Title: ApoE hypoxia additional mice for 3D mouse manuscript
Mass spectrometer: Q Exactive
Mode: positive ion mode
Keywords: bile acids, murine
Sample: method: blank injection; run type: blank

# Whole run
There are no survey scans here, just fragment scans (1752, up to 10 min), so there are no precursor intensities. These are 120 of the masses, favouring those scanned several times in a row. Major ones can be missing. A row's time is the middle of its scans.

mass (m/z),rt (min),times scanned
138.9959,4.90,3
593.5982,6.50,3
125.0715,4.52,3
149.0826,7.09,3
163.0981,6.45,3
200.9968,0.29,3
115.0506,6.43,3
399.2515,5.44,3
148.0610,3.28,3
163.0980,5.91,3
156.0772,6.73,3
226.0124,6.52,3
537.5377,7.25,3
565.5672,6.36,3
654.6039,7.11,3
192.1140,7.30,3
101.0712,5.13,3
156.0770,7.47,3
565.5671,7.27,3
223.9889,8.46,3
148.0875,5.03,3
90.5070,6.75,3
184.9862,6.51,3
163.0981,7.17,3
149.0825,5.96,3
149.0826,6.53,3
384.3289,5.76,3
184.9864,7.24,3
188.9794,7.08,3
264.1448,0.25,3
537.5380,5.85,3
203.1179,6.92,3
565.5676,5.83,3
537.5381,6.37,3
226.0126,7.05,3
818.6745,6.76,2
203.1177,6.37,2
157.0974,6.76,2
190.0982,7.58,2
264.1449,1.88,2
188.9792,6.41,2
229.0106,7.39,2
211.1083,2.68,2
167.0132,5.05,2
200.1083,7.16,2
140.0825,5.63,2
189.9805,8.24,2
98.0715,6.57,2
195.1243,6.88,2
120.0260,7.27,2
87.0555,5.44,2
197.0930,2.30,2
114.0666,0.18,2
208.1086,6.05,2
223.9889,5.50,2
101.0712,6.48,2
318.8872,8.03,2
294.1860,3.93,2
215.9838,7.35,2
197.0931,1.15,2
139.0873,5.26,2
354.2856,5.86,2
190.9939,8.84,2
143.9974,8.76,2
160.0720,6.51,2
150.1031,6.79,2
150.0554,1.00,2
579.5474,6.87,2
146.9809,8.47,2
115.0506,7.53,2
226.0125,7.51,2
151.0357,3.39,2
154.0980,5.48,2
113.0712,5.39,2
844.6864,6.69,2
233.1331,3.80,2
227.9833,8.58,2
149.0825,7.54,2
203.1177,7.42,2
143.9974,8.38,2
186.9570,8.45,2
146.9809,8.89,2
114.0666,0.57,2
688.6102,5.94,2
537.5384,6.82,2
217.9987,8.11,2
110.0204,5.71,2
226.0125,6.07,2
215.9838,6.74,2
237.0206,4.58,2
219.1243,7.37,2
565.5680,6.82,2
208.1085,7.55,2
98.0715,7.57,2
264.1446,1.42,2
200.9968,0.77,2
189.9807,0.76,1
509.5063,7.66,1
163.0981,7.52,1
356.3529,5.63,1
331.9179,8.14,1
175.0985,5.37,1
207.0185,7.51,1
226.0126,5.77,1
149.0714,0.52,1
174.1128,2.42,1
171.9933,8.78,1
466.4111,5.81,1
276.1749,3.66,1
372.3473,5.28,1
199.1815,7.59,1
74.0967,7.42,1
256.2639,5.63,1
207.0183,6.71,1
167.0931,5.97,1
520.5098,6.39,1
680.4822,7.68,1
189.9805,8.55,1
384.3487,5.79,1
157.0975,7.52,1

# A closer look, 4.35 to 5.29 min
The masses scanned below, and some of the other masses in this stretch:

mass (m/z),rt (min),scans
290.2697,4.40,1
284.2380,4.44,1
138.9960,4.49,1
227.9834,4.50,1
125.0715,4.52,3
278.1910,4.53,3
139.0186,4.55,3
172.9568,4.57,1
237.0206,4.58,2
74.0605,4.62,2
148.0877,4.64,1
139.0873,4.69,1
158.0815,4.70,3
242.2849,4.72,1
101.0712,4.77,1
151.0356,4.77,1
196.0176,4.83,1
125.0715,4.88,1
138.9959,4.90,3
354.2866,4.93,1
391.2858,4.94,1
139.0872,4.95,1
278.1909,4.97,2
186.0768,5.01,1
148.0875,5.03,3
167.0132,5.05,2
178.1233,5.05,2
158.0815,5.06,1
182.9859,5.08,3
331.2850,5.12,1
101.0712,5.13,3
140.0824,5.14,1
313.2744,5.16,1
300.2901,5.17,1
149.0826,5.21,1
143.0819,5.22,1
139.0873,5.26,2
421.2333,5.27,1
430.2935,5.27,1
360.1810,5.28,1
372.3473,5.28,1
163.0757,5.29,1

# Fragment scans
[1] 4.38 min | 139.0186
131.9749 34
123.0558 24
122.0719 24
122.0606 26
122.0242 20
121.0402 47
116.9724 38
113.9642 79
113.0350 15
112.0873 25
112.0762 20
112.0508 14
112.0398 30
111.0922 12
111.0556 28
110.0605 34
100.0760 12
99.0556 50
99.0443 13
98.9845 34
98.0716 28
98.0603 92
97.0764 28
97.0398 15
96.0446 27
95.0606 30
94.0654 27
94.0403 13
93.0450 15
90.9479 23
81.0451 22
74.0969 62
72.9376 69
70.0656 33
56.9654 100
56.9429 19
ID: By mass alone: 94.0403 C4H4N3+, 93.0450 C5H5N2+.

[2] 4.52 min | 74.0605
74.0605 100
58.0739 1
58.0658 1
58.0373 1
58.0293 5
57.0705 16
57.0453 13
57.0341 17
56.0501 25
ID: Ion C3H8NO+, likely [M+H]+ of C3H7NO; structure open.
Ranked candidates for C3H7NO [M+H]+:
- Aminoacetone, CC(=O)CN: 0.23
- Acetone oxime, CC(C)=NO: 0.06
- N-Methylacetamide, CNC(C)=O: 0.03
- 3-Aminopropanal, NCCC=O: 0.03
- none of these: 0.65
Peak formulas, by exact mass:
- 74.0605: precursor
- 58.0293: C2H4NO+ (CH4 lost)
- 57.0341: C3H5O+ (NH3 lost)
- 56.0501: C3H6N+ (H2O lost)

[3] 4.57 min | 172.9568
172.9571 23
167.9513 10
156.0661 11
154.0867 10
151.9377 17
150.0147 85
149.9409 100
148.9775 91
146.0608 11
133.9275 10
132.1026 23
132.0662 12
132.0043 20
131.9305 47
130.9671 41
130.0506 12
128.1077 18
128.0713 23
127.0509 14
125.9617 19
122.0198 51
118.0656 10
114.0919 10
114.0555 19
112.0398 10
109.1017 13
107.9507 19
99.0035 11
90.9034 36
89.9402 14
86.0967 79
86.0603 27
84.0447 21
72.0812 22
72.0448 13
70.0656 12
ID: Reads as inorganic or metal-containing ion.

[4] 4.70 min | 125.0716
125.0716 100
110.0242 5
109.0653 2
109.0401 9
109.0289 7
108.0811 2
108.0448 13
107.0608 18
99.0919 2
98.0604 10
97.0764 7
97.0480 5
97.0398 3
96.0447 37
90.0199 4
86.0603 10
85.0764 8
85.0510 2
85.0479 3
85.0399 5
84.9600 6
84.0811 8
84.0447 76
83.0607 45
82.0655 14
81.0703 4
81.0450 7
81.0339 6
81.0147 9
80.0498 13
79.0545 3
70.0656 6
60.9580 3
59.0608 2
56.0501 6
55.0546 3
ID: Ion formula C6H9N2O+; adduct and structure open.
Peak formulas, by exact mass:
- 125.0716: precursor
- 109.0401: C5H5N2O+ (CH4 lost)
- 108.0448: C6H6NO+ (NH3 lost)
- 107.0608: C6H7N2+ (H2O lost)
- 98.0604: C5H8NO+ (HCN lost)
- 97.0764: C5H9N2+ (CO lost)
- 97.0398: C4H5N2O+ (C2H4 lost)
- 96.0447: C5H6NO+ (CH3N lost)
- 86.0603: C4H8NO+ (C2HN lost)
- 85.0399: C3H5N2O+ (C3H4 lost)
- 84.0447: C4H6NO+ (C2H3N lost)
- 83.0607: C4H7N2+ (C2H2O lost)
- 82.0655: C5H8N+ (HNCO lost)
- 81.0450: C4H5N2+ (C2H4O lost)
- 81.0339: C5H5O+ (CH4N2 lost)
- 80.0498: C5H6N+ (CH3NO lost)
- 70.0656: C4H8N+ (C2HNO lost)
- 56.0501: C3H6N+ (C3H3NO lost)

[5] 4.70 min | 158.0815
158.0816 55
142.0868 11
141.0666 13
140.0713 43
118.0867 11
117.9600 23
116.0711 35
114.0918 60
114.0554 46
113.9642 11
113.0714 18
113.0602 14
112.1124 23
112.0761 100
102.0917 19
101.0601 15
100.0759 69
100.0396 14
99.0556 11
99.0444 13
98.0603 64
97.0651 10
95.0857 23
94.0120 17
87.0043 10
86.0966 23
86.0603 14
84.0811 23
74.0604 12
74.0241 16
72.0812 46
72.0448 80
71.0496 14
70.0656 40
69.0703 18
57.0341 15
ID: Ion C7H12NO3+, likely [M+H]+ of C7H11NO3; structure open.
Ranked candidates for C7H11NO3 [M+H]+:
- 2-[[(E)-pent-2-enoyl]amino]acetic acid, CCC=CC(=O)NCC(=O)O (in silico): 0.12
- N,N-bis(2-oxopropyl)formamide, CC(=O)CN(C=O)CC(C)=O: 0.07
- none of these: 0.81
Peak formulas, by exact mass:
- 158.0816: precursor
- 140.0713: C7H10NO2+ (H2O lost)
- 116.0711: C5H10NO2+ (C2H2O lost)
- 114.0918: C6H12NO+ (CO2 lost)
- 114.0554: C5H8NO2+ (C2H4O lost)
- 113.0602: C6H9O2+ (CH3NO lost)
- 112.0761: C6H10NO+ (CH2O2 lost)
- 102.0917: C5H12NO+ (C2O2 lost)
- 101.0601: C5H9O2+ (C2H3NO lost)
- 100.0759: C5H10NO+ (C2H2O2 lost)
- 100.0396: C4H6NO2+ (C3H6O lost)
- 99.0444: C5H7O2+ (C2H5NO lost)
- 98.0603: C5H8NO+ (C2H4O2 lost)
- 97.0651: C6H9O+ (CH3NO2 lost)
- 86.0966: C5H12N+ (C2O3 lost)
- 86.0603: C4H8NO+ (C3H4O2 lost)
- 84.0811: C5H10N+ (C2H2O3 lost)
- 74.0604: C3H8NO+ (C4H4O2 lost)
- 74.0241: C2H4NO2+ (C5H8O lost)
- 72.0812: C4H10N+ (C3H2O3 lost)
- 72.0448: C3H6NO+ (C4H6O2 lost)
- 71.0496: C4H7O+ (C3H5NO2 lost)
- 70.0656: C4H8N+ (C3H4O3 lost)
- 69.0703: C5H9+ (C2H3NO3 lost)
- 57.0341: C3H5O+ (C4H7NO2 lost)

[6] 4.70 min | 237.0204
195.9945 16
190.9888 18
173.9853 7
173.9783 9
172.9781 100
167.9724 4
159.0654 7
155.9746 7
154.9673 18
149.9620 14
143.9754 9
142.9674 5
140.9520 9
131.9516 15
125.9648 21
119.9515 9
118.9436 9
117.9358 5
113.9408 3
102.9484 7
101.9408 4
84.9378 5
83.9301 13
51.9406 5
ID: Reads as inorganic or metal-containing ion.

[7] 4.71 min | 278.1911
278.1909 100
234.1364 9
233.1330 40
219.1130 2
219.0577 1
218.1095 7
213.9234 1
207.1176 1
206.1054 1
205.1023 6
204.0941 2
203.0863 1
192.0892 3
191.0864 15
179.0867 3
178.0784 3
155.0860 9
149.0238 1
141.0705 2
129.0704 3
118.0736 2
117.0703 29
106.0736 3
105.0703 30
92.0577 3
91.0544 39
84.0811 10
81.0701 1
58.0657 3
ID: Neutral formula C20H23N ([M+H]+); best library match Amitriptyline, SMILES CN(C)CCC=C1c2ccccc2CCc2ccccc21. Class: Benzenoids > Dibenzocycloheptenes.
Peak formulas, by exact mass:
- 278.1909: precursor
- 233.1330: C18H17+ (C2H7N lost)
- 218.1095: C17H14+•
- 207.1176: C16H15+ from *C=C1c2ccccc2CCc2ccccc21
- 205.1023: C16H13+ from *C=C1c2ccccc2CCc2ccccc21
- 191.0864: C15H11+ (C5H13N lost)
- 179.0867: C14H11+ (C6H13N lost)
- 155.0860: C12H11+ (C8H13N lost)
- 141.0705: C11H9+ (C9H15N lost)
- 129.0704: C10H9+ (C10H15N lost)
- 117.0703: C9H9+ (C11H15N lost)
- 105.0703: C8H9+ (C12H15N lost)
- 91.0544: C7H7+ benzyl/tropylium
- 84.0811: C5H10N+ (C15H14 lost)
- 58.0657: C3H8N+ dimethyliminium

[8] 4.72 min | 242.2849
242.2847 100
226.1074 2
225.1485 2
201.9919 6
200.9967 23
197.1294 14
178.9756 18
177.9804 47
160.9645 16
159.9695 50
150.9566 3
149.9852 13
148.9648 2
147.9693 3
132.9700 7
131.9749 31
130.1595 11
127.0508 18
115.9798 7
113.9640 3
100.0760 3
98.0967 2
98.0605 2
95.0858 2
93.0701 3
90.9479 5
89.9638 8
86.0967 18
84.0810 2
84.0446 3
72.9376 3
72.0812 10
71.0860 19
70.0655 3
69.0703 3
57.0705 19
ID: Tentative composition C16H36N+. Much of the strong signal is not assigned to this ion.

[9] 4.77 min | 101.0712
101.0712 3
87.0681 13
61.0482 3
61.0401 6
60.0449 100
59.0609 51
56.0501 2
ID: Ion formula C4H9N2O+; adduct and structure open.
Peak formulas, by exact mass:
- 101.0712: precursor
- 60.0449: C2H6NO+ (C2H3N lost)
- 59.0609: C2H7N2+ (C2H2O lost)

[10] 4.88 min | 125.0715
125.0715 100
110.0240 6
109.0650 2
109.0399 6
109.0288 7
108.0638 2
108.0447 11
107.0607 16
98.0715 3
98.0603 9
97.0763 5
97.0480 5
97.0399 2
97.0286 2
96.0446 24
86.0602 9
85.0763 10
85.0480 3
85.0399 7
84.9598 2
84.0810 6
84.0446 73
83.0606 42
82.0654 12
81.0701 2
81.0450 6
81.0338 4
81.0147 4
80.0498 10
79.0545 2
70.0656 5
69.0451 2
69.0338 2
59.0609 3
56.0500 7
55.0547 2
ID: Ion formula C6H9N2O+; adduct and structure open.
Peak formulas, by exact mass:
- 125.0715: precursor
- 109.0399: C5H5N2O+ (CH4 lost)
- 108.0447: C6H6NO+ (NH3 lost)
- 107.0607: C6H7N2+ (H2O lost)
- 98.0603: C5H8NO+ (HCN lost)
- 97.0763: C5H9N2+ (CO lost)
- 96.0446: C5H6NO+ (CH3N lost)
- 86.0602: C4H8NO+ (C2HN lost)
- 85.0399: C3H5N2O+ (C3H4 lost)
- 84.0446: C4H6NO+ (C2H3N lost)
- 83.0606: C4H7N2+ (C2H2O lost)
- 82.0654: C5H8N+ (HNCO lost)
- 81.0450: C4H5N2+ (C2H4O lost)
- 81.0338: C5H5O+ (CH4N2 lost)
- 80.0498: C5H6N+ (CH3NO lost)
- 70.0656: C4H8N+ (C2HNO lost)
- 59.0609: C2H7N2+ (C4H2O lost)
- 56.0500: C3H6N+ (C3H3NO lost)

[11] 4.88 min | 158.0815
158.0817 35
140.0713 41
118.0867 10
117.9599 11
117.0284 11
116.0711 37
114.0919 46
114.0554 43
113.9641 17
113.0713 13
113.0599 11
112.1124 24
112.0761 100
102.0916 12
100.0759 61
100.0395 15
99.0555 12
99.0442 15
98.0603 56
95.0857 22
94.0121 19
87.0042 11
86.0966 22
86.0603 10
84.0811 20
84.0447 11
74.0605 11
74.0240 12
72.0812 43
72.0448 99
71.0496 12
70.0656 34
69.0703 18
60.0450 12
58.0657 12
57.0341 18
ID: Ion C7H12NO3+, likely [M+H]+ of C7H11NO3; structure open.
Ranked candidates for C7H11NO3 [M+H]+:
- 2-[[(E)-pent-2-enoyl]amino]acetic acid, CCC=CC(=O)NCC(=O)O (in silico): 0.12
- N,N-bis(2-oxopropyl)formamide, CC(=O)CN(C=O)CC(C)=O: 0.07
- none of these: 0.81
Peak formulas, by exact mass:
- 158.0817: precursor
- 140.0713: C7H10NO2+ (H2O lost)
- 116.0711: C5H10NO2+ (C2H2O lost)
- 114.0919: C6H12NO+ (CO2 lost)
- 114.0554: C5H8NO2+ (C2H4O lost)
- 113.0599: C6H9O2+ (CH3NO lost)
- 112.0761: C6H10NO+ (CH2O2 lost)
- 102.0916: C5H12NO+ (C2O2 lost)
- 100.0759: C5H10NO+ (C2H2O2 lost)
- 100.0395: C4H6NO2+ (C3H6O lost)
- 99.0442: C5H7O2+ (C2H5NO lost)
- 98.0603: C5H8NO+ (C2H4O2 lost)
- 86.0966: C5H12N+ (C2O3 lost)
- 86.0603: C4H8NO+ (C3H4O2 lost)
- 84.0811: C5H10N+ (C2H2O3 lost)
- 84.0447: C4H6NO+ (C3H6O2 lost)
- 74.0605: C3H8NO+ (C4H4O2 lost)
- 74.0240: C2H4NO2+ (C5H8O lost)
- 72.0812: C4H10N+ (C3H2O3 lost)
- 72.0448: C3H6NO+ (C4H6O2 lost)
- 71.0496: C4H7O+ (C3H5NO2 lost)
- 70.0656: C4H8N+ (C3H4O3 lost)
- 69.0703: C5H9+ (C2H3NO3 lost)
- 60.0450: C2H6NO+ (C5H6O2 lost)
- 58.0657: C3H8N+ (C4H4O3 lost)
- 57.0341: C3H5O+ (C4H7NO2 lost)

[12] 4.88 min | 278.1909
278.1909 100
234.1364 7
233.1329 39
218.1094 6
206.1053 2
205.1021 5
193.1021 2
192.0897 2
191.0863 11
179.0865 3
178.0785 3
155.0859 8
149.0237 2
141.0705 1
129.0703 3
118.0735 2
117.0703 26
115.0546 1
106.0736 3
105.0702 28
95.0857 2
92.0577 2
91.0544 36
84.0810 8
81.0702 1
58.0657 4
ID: Neutral formula C20H23N ([M+H]+); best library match Amitriptyline, SMILES C(CC=C1c2ccccc2CCc2ccccc21)N(C)C. Isomers are not excluded. Class: Benzenoids > Dibenzocycloheptenes.
Peak formulas, by exact mass:
- 278.1909: precursor
- 233.1329: C18H17+ (C2H7N lost)
- 218.1094: C17H14+•
- 205.1021: C16H13+ from *C=C1c2ccccc2CCc2ccccc21
- 193.1021: C15H13+ (C5H11N lost)
- 191.0863: C15H11+ (C5H13N lost)
- 179.0865: C14H11+ (C6H13N lost)
- 155.0859: C12H11+ (C8H13N lost)
- 141.0705: C11H9+ (C9H15N lost)
- 129.0703: C10H9+ (C10H15N lost)
- 117.0703: C9H9+ (C11H15N lost)
- 115.0546: C9H7+ (C11H17N lost)
- 105.0702: C8H9+ (C12H15N lost)
- 91.0544: C7H7+ benzyl/tropylium
- 84.0810: C5H10N+ (C15H14 lost)
- 58.0657: C3H8N+ dimethyliminium

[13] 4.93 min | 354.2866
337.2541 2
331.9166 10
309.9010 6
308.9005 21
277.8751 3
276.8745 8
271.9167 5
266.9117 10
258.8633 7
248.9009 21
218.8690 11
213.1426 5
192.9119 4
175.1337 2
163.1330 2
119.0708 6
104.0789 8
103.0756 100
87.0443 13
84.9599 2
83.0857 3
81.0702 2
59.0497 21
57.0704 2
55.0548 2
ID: By mass alone: 119.0708 C5H11O3+, 103.0756 C5H11O2+, 87.0443 C4H7O2+, 59.0497 C3H7O+.

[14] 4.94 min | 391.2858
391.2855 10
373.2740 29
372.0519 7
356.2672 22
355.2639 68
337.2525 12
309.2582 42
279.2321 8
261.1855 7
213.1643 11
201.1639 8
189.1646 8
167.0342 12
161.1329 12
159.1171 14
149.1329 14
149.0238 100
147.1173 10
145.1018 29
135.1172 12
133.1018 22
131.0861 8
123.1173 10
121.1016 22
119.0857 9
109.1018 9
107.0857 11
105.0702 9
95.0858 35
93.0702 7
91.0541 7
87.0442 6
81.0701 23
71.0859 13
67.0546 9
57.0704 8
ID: Ion formula C24H39O4+; adduct and structure open. Class: Steroids and steroid derivatives.
Peak formulas, by exact mass:
- 391.2855: precursor
- 373.2740: C24H37O3+ (H2O lost)
- 355.2639: C24H35O2+ (2 H2O lost)
- 337.2525: C24H33O+ (3 H2O lost)
- 309.2582: C23H33+
- 279.2321: C18H31O2+ (C6H8O2 lost)
- 261.1855: C17H25O2+ (C7H14O2 lost)
- 213.1643: C16H21+ (C8H18O4 lost)
- 201.1639: C15H21+ (C9H18O4 lost)
- 189.1646: C14H21+
- 167.0342: C8H7O4+
- 161.1329: C12H17+
- 159.1171: C12H15+
- 149.1329: C11H17+
- 149.0238: C8H5O3+
- 147.1173: C11H15+
- 145.1018: C11H13+
- 135.1172: C10H15+
- 133.1018: C10H13+
- 131.0861: C10H11+
- 123.1173: C9H15+
- 121.1016: C9H13+
- 119.0857: C9H11+
- 109.1018: C8H13+
- 107.0857: C8H11+
- 105.0702: C8H9+
- 95.0858: C7H11+
- 93.0702: C7H9+
- 91.0541: C7H7+
- 87.0442: C4H7O2+
- 81.0701: C6H9+
- 71.0859: C5H11+
- 67.0546: C5H7+
- 57.0704: C4H9+

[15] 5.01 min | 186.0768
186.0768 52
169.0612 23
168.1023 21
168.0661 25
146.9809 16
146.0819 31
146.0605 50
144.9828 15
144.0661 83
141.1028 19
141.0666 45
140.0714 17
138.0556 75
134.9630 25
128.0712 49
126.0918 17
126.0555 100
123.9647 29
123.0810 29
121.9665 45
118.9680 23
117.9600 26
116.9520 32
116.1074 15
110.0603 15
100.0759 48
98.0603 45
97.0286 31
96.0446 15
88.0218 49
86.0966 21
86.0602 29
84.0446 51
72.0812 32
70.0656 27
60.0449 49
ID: Ion formula C8H12NO4+; adduct and structure open.
Ranked candidates:
- N-acetylglucosamine, CC(=O)NC1C(O)OC(CO)C(O)C1O as [M+H-2H2O]+: 0.15
- CC(=O)NC1C2OCC(O2)C(O)C1O as [M+H-H2O]+: 0.04
- none of these: 0.81
Peak formulas, by exact mass:
- 186.0768: precursor
- 168.0661: C8H10NO3+ (H2O lost)
- 144.0661: C6H10NO3+ (C2H2O lost)
- 140.0714: C7H10NO2+ (CH2O2 lost)
- 138.0556: C7H8NO2+ (CH4O2 lost)
- 128.0712: C6H10NO2+ (C2H2O2 lost)
- 126.0555: C6H8NO2+ (C2H4O2 lost)
- 110.0603: C6H8NO+ (C2H4O3 lost)
- 100.0759: C5H10NO+ (C3H2O3 lost)
- 98.0603: C5H8NO+ (C3H4O3 lost)
- 97.0286: C5H5O2+ (C3H7NO2 lost)
- 96.0446: C5H6NO+ (C3H6O3 lost)
- 86.0966: C5H12N+ (C3O4 lost)
- 86.0602: C4H8NO+ (C4H4O3 lost)
- 84.0446: C4H6NO+ (C4H6O3 lost)
- 72.0812: C4H10N+ (C4H2O4 lost)
- 70.0656: C4H8N+ (C4H4O4 lost)
- 60.0449: C2H6NO+ (C6H6O3 lost)

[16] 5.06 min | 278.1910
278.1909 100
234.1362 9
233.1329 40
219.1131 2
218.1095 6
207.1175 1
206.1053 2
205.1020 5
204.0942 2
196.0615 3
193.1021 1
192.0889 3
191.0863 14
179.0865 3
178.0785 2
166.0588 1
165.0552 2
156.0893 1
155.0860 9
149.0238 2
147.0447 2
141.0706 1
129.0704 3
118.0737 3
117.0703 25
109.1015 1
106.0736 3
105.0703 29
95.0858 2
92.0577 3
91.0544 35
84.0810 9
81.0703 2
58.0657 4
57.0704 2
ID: Ion formula C20H24N+; adduct and structure open. Class: Dibenzocycloheptenes.
Peak formulas, by exact mass:
- 278.1909: precursor
- 233.1329: C18H17+ (C2H7N lost)
- 218.1095: C17H14+•
- 205.1020: C16H13+ (C4H11N lost)
- 191.0863: C15H11+ (C5H13N lost)
- 179.0865: C14H11+ (C6H13N lost)
- 155.0860: C12H11+ (C8H13N lost)
- 129.0704: C10H9+ (C10H15N lost)
- 117.0703: C9H9+ (C11H15N lost)
- 105.0703: C8H9+ (C12H15N lost)
- 95.0858: C7H11+ (C13H13N lost)
- 91.0544: C7H7+ (C13H17N lost)
- 84.0810: C5H10N+ (C15H14 lost)
- 81.0703: C6H9+ (C14H15N lost)
- 58.0657: C3H8N+

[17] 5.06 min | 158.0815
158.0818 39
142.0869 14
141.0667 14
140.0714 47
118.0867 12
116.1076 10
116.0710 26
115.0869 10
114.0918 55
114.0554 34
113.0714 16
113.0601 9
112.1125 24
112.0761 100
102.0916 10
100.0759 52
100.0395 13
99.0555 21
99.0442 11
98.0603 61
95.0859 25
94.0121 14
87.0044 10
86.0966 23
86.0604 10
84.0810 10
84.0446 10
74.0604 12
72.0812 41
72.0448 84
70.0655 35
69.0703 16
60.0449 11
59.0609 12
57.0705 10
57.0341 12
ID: Ion C7H12NO3+, likely [M+H]+ of C7H11NO3; structure open.
Ranked candidates for C7H11NO3 [M+H]+:
- 2-[[(E)-pent-2-enoyl]amino]acetic acid, CCC=CC(=O)NCC(=O)O (in silico): 0.12
- N,N-bis(2-oxopropyl)formamide, CC(=O)CN(C=O)CC(C)=O: 0.07
- none of these: 0.81
Peak formulas, by exact mass:
- 158.0818: precursor
- 140.0714: C7H10NO2+ (H2O lost)
- 116.0710: C5H10NO2+ (C2H2O lost)
- 114.0918: C6H12NO+ (CO2 lost)
- 114.0554: C5H8NO2+ (C2H4O lost)
- 113.0601: C6H9O2+ (CH3NO lost)
- 112.0761: C6H10NO+ (CH2O2 lost)
- 102.0916: C5H12NO+ (C2O2 lost)
- 100.0759: C5H10NO+ (C2H2O2 lost)
- 100.0395: C4H6NO2+ (C3H6O lost)
- 99.0442: C5H7O2+ (C2H5NO lost)
- 98.0603: C5H8NO+ (C2H4O2 lost)
- 86.0966: C5H12N+ (C2O3 lost)
- 86.0604: C4H8NO+ (C3H4O2 lost)
- 84.0810: C5H10N+ (C2H2O3 lost)
- 84.0446: C4H6NO+ (C3H6O2 lost)
- 74.0604: C3H8NO+ (C4H4O2 lost)
- 72.0812: C4H10N+ (C3H2O3 lost)
- 72.0448: C3H6NO+ (C4H6O2 lost)
- 70.0655: C4H8N+ (C3H4O3 lost)
- 69.0703: C5H9+ (C2H3NO3 lost)
- 60.0449: C2H6NO+ (C5H6O2 lost)
- 57.0705: C4H9+ (C3H3NO3 lost)
- 57.0341: C3H5O+ (C4H7NO2 lost)

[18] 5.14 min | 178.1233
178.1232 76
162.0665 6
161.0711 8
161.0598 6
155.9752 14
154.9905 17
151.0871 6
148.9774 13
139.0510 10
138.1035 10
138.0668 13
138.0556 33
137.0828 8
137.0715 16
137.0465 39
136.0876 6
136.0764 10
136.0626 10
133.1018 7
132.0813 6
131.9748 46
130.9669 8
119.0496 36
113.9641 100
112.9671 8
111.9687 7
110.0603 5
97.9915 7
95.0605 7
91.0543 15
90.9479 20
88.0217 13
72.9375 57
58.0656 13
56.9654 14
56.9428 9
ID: Tentative composition C11H16NO+. The call may need more than this one scan. Much of the strong signal is not assigned to this ion.

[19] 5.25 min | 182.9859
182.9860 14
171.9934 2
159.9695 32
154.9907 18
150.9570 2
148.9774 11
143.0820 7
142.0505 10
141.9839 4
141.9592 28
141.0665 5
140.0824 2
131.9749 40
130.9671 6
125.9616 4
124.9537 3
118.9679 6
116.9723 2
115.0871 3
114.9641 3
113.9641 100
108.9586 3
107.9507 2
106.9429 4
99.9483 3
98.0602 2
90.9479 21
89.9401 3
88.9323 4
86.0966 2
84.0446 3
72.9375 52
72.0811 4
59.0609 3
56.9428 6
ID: Reads as inorganic or metal-containing ion.

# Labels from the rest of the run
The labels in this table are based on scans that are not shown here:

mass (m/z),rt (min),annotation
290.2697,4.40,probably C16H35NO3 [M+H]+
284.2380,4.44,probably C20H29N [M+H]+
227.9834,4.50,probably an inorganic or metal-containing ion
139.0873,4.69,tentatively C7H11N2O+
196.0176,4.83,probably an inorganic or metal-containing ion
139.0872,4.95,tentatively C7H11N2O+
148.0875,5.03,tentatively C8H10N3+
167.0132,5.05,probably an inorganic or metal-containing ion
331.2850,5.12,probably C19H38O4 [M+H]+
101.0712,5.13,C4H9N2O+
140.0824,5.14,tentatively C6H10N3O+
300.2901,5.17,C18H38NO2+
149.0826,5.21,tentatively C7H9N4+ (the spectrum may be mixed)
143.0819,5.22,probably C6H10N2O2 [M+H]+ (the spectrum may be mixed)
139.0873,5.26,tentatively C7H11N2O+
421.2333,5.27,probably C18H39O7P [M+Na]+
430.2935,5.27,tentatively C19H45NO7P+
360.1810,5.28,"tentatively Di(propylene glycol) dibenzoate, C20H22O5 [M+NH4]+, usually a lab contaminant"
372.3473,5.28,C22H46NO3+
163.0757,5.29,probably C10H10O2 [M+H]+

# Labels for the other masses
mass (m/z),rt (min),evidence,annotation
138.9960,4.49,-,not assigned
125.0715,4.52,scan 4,C6H9N2O+
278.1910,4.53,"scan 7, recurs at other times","putatively Amitriptyline, C20H23N [M+H]+ (perhaps background, or a peak's tail)"
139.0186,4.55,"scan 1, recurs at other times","not assigned (perhaps background, or a peak's tail)"
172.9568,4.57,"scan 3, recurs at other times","probably an inorganic or metal-containing ion (perhaps background, or a peak's tail)"
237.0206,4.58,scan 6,probably an inorganic or metal-containing ion
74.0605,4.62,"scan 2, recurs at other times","probably C3H7NO [M+H]+ (perhaps background, or a peak's tail)"
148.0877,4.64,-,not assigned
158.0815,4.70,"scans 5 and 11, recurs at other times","probably C7H11NO3 [M+H]+ (perhaps background, or a peak's tail)"
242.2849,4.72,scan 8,tentatively C16H36N+ (the spectrum may be mixed)
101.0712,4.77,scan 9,C4H9N2O+
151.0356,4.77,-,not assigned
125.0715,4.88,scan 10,C6H9N2O+
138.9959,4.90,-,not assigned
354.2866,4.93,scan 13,not assigned
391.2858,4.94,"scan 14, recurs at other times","C24H39O4+ (perhaps background, or a peak's tail)"
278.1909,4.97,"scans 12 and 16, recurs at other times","putatively Amitriptyline, C20H23N [M+H]+ (perhaps background, or a peak's tail)"
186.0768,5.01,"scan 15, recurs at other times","C8H12NO4+ (perhaps background, or a peak's tail)"
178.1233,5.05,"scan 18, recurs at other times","tentatively C11H16NO+ (the spectrum may be mixed) (perhaps background, or a peak's tail)"
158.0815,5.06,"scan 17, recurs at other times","probably C7H11NO3 [M+H]+ (perhaps background, or a peak's tail)"
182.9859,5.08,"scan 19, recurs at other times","probably an inorganic or metal-containing ion (perhaps background, or a peak's tail)"
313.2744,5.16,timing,probably [M+H-H2O]+ of the molecule that gives 331.2850 (C19H38O4)

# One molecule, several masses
- At 5.12 min, 2 masses probably come from one molecule, C19H38O4: 331.2850 [M+H]+ and 313.2744 [M+H-H2O]+.